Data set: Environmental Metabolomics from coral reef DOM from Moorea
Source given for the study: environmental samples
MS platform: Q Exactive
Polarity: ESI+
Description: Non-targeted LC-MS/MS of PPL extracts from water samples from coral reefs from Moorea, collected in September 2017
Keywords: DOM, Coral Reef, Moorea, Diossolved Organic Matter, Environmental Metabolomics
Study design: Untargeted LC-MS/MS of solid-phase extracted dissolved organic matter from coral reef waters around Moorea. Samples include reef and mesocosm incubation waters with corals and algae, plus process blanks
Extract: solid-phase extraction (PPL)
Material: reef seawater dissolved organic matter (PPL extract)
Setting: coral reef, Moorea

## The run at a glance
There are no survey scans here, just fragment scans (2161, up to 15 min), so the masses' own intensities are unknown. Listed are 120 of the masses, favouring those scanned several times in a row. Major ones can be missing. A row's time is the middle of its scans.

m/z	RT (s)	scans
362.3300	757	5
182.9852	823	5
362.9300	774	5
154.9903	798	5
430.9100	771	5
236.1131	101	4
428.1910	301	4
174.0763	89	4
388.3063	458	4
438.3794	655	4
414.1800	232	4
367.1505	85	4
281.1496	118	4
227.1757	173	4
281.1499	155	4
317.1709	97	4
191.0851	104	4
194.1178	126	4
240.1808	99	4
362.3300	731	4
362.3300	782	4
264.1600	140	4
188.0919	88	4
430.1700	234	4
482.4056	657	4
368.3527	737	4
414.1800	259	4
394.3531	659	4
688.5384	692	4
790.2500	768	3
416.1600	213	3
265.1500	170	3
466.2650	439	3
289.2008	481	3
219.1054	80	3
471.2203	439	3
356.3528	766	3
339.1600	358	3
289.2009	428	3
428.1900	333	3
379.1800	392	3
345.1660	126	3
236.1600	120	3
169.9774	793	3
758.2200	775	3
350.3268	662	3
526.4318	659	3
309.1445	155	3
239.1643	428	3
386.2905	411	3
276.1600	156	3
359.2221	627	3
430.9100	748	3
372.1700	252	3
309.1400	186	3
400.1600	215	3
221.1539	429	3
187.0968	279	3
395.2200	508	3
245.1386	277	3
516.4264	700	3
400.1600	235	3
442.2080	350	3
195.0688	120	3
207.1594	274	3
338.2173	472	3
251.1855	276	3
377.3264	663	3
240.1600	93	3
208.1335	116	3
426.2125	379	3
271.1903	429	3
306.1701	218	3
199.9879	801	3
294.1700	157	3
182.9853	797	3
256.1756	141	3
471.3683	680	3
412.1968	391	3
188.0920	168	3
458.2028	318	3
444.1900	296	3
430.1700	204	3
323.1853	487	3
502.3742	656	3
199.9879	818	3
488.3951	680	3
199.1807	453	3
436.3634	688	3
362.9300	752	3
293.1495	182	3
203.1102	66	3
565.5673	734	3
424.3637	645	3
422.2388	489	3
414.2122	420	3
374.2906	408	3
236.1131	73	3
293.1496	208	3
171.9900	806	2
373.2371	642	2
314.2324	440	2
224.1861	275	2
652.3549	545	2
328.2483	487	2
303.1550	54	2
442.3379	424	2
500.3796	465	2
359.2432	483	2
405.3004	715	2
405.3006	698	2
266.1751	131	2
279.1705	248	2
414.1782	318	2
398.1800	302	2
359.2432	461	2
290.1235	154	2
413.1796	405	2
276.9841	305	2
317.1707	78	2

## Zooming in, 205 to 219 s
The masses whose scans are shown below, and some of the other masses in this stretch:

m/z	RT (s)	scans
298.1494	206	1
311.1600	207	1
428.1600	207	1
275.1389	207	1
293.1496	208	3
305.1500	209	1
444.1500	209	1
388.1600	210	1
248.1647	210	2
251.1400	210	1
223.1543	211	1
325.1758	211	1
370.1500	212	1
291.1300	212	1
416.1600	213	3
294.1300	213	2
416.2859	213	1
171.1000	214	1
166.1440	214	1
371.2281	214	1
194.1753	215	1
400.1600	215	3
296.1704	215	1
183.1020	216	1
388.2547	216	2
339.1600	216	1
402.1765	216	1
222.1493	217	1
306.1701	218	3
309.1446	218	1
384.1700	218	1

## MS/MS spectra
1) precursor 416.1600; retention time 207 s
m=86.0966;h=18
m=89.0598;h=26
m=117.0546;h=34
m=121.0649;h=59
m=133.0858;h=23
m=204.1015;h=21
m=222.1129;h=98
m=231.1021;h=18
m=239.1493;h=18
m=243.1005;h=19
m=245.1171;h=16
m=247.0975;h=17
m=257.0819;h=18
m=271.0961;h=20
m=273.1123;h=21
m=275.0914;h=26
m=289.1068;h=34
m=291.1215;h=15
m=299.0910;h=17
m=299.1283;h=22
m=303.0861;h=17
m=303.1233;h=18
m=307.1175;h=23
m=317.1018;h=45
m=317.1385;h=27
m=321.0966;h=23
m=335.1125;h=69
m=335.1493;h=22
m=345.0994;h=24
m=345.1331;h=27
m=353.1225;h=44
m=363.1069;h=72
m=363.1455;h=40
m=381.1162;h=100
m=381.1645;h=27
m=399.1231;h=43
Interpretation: Reads as metal adduct ion.

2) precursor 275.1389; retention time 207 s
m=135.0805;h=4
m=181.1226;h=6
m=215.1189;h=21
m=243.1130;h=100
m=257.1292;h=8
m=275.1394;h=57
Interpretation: Assigned product ions: 257.1292 C15H17N2O2+, 243.1130 C14H15N2O2+, 215.1189 C13H15N2O+. Ion formula C15H19N2O3+; adduct and structure open.

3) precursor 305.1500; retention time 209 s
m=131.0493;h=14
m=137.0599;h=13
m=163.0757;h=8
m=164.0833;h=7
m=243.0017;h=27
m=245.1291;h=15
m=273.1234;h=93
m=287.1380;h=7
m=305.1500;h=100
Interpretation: Fragment formulas: 273.1234 C15H17N2O3+, 245.1291 C14H17N2O2+, 137.0599 C8H9O2+, 131.0493 C9H7O+. C16H21N2O4+; most likely C16H20N2O4 as [M+H]+. No structure assigned.
Possible structures for C16H20N2O4 [M+H]+ (probability):
Tomaymycin, CC=C1CC2C(OC)Nc3cc(O)c(OC)cc3C(=O)N2C1, p=27%
none of these, p=73%

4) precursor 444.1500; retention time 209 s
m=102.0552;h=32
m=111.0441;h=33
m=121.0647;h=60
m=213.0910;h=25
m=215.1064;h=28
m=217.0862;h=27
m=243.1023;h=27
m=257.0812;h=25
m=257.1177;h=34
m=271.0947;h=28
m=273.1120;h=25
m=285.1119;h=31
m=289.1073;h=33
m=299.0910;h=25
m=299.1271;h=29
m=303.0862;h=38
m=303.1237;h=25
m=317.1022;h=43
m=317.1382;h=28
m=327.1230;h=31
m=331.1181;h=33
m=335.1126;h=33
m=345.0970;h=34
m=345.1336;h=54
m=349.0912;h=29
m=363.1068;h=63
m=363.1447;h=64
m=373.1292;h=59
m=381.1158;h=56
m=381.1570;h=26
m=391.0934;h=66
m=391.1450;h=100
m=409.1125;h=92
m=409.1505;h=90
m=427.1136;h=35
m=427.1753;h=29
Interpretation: Losses from the precursor: H2O + NH3 to 409.1125. Fragments: 409.1125 C19H21O10+, 363.1068 C18H19O8+. Ion formula C19H26NO11+; adduct and structure open.

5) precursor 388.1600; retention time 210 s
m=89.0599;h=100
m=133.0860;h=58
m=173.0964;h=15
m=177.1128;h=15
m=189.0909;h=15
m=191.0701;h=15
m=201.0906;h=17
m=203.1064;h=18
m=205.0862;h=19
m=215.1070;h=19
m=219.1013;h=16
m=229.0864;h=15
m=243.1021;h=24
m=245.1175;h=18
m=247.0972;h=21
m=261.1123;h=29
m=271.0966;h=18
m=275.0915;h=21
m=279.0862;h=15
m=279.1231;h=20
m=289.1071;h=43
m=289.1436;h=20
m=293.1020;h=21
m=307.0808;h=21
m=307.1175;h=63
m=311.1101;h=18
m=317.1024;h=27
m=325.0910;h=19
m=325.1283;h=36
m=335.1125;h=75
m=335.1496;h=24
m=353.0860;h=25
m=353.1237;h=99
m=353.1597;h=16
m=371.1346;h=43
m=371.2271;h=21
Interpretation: Peaks explained: 353.1237 C17H21O8+, 89.0599 C4H9O2+. C17H26NO9+; most likely C17H22O9 as [M+NH4]+. No structure assigned.

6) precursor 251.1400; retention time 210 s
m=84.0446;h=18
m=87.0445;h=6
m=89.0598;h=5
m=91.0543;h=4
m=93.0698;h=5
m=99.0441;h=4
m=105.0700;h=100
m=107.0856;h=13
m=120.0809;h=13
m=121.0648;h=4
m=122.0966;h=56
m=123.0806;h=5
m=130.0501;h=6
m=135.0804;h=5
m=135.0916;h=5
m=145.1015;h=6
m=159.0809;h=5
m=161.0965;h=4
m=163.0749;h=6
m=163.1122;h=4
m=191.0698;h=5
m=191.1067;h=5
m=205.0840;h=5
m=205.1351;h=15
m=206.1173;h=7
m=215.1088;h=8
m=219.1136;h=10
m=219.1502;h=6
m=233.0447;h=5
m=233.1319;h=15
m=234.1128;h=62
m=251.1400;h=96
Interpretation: Fragments: 234.1128 C13H16NO3+, 122.0966 C8H12N+, 105.0700 C8H9+. C13H19N2O3+; most likely C13H18N2O3 as [M+H]+. No structure assigned. Class: Carboxylic acids and derivatives.
Possible structures for C13H18N2O3 [M+H]+ (probability):
2-amino-5-oxo-5-(2-phenylethylamino)pentanoic acid, NC(CCC(=O)NCCc1ccccc1)C(=O)O (in silico), p=23%
none of these, p=77%

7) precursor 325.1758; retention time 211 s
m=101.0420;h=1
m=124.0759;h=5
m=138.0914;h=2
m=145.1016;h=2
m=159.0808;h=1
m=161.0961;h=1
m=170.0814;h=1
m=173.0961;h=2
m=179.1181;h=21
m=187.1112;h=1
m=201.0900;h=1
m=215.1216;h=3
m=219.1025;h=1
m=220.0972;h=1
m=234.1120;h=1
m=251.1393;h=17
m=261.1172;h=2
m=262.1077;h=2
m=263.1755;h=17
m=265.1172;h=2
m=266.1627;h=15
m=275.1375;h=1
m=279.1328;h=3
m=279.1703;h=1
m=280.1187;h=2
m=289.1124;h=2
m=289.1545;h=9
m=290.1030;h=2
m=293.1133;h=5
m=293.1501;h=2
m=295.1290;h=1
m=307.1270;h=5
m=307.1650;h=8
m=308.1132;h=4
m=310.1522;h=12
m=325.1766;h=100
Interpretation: Assigned ions: 263.1755 C15H23N2O2+, 179.1181 C10H15N2O+. Ion formula C16H25N2O5+; adduct and structure open.

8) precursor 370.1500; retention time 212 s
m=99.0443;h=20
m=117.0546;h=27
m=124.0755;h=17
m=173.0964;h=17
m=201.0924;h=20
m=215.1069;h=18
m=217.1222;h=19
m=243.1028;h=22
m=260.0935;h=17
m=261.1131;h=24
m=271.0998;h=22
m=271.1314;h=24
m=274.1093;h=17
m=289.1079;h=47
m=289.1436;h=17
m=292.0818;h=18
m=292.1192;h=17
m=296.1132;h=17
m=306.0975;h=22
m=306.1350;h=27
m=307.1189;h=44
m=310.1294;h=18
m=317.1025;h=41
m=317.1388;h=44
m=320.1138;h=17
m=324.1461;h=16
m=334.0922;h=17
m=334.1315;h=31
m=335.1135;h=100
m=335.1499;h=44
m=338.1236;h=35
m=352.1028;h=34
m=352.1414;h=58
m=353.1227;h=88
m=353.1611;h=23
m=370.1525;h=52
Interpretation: Losses from the precursor: NH3 to 353.1227, CH4O to 338.1236, H2O + NH3 to 335.1135, CH2O2 + H2O to 306.1350. Fragments with one fitting formula: 124.0755 C7H10NO+, 117.0546 C5H9O3+, 99.0443 C5H7O2+. No confident formula. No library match.

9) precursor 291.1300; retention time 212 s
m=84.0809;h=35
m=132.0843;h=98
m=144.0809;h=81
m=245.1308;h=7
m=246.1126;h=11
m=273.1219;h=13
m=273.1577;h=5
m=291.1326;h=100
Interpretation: Fragments with one fitting formula: 84.0809 C5H10N+. Possible markers: 84.0809 (lysine or pipecolate immonium). No confident formula. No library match.

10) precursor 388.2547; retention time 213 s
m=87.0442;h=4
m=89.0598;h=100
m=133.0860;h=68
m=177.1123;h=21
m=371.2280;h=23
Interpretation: Peaks explained: 371.2280 C16H35O9+, 177.1123 C8H17O4+, 133.0860 C6H13O3+, 89.0598 C4H9O2+, 87.0442 C4H7O2+. [M+NH4]+ of C16H34O9: Octaethylene glycol, OCCOCCOCCOCCOCCOCCOCCOCCO. Class: Organooxygen compounds.
Possible structures for C16H34O9 [M+NH4]+ (probability):
Octaethylene glycol, OCCOCCOCCOCCOCCOCCOCCOCCO, p=91%
none of these, p=9%

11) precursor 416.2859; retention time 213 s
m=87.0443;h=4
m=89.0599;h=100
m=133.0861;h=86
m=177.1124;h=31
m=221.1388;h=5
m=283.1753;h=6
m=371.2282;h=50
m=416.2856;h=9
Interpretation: Losses from the precursor: C2H7N to 371.2282. Fragments: 371.2282 C16H35O9+, 133.0861 C6H13O3+, 89.0599 C4H9O2+. C18H42NO9+; most likely C18H38O9 as [M+NH4]+. No structure assigned. Class: Organooxygen compounds.
Possible structures for C18H38O9 [M+NH4]+ (probability):
3,6,9,12,15,18,21,24-octaoxahexacosan-1-ol, CCOCCOCCOCCOCCOCCOCCOCCOCCO, p=41%
none of these, p=59%

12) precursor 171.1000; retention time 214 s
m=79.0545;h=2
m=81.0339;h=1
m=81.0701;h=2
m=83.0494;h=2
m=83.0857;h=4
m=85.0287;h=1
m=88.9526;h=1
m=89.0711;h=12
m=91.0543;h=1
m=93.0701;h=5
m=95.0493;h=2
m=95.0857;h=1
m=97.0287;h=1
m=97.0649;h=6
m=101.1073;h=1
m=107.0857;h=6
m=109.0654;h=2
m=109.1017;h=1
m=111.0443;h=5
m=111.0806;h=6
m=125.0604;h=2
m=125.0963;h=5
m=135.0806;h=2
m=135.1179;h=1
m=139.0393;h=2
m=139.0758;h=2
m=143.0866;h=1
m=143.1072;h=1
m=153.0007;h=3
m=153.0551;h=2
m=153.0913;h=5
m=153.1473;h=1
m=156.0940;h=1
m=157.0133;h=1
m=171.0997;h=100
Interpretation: Ion formula probably C7H16NaO3+. This ion alone may not settle the call.

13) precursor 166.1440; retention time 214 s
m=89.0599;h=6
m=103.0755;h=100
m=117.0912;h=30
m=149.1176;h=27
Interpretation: C7H20NO3+; most likely C7H16O3 as [M+NH4]+. No structure assigned.
Possible structures for C7H16O3 [M+NH4]+ (probability):
1-ethoxy-2-(2-methoxyethoxy)ethane, CCOCCOCCOC, p=7%
1-ethoxy-2,3-dimethoxypropane, CCOCC(COC)OC, p=3%
none of these, p=90%

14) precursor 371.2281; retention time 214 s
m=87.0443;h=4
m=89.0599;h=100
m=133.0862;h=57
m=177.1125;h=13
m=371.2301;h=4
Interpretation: Appears at about the same time as scan 10, and together they fit one molecule, C16H34O9, as [M+NH4]+ there and [M+H]+ here. That would make the ion C16H35O9+.

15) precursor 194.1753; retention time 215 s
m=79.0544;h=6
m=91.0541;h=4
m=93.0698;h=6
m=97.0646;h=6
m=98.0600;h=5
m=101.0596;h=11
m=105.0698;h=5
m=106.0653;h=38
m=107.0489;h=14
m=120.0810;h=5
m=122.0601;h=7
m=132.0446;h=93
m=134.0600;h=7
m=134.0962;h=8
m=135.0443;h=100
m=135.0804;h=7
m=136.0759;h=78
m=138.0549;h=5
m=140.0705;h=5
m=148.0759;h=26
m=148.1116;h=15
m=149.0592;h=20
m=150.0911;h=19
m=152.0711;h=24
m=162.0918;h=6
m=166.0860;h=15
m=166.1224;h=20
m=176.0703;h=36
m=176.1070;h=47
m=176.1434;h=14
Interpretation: No confident formula. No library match.

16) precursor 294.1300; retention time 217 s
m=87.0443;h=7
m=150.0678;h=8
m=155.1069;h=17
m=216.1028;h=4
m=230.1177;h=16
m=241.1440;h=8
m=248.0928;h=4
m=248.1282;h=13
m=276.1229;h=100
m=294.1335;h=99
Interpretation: Fragments with one fitting formula: 155.1069 C9H15O2+, 87.0443 C4H7O2+. No confident formula. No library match.

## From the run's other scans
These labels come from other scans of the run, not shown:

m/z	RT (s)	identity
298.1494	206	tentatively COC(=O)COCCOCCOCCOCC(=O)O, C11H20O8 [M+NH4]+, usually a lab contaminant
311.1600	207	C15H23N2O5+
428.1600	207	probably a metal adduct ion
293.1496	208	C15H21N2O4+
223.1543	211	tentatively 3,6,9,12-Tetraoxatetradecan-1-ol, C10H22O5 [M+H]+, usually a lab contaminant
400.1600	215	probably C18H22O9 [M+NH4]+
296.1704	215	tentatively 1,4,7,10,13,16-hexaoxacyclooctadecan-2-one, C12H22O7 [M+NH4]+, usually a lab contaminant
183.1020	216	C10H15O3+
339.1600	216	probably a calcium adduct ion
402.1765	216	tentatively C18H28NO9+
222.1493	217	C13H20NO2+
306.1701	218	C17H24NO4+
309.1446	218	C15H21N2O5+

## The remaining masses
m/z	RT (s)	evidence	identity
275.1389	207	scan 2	C15H19N2O3+
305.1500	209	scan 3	probably C16H20N2O4 [M+H]+
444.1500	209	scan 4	C19H26NO11+
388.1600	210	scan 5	probably C17H22O9 [M+NH4]+
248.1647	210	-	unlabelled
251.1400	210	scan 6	probably C13H18N2O3 [M+H]+
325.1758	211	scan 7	C16H25N2O5+
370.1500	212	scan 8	unlabelled
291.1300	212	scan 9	unlabelled
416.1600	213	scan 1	probably a metal adduct ion
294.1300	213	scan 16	unlabelled
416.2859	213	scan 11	probably C18H38O9 [M+NH4]+, in a PEG-type series, so probably a contaminant
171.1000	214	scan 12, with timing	probably [M+Na]+ of the molecule that gives 166.1440 (C7H16O3)
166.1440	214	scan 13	probably C7H16O3 [M+NH4]+
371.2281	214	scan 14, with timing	probably [M+H]+ of the molecule that gives 388.2547 (Octaethylene glycol), usually a lab contaminant
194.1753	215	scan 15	unlabelled
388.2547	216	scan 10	Octaethylene glycol, C16H34O9 [M+NH4]+, usually a lab contaminant
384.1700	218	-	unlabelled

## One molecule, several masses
- At 214 s, 2 masses probably come from one molecule, C7H16O3: 166.1440 [M+NH4]+ and 171.1000 [M+Na]+.
- At 216 s, 2 masses probably come from one molecule, Octaethylene glycol (C16H34O9), usually a lab contaminant: 388.2547 [M+NH4]+ and 371.2281 [M+H]+.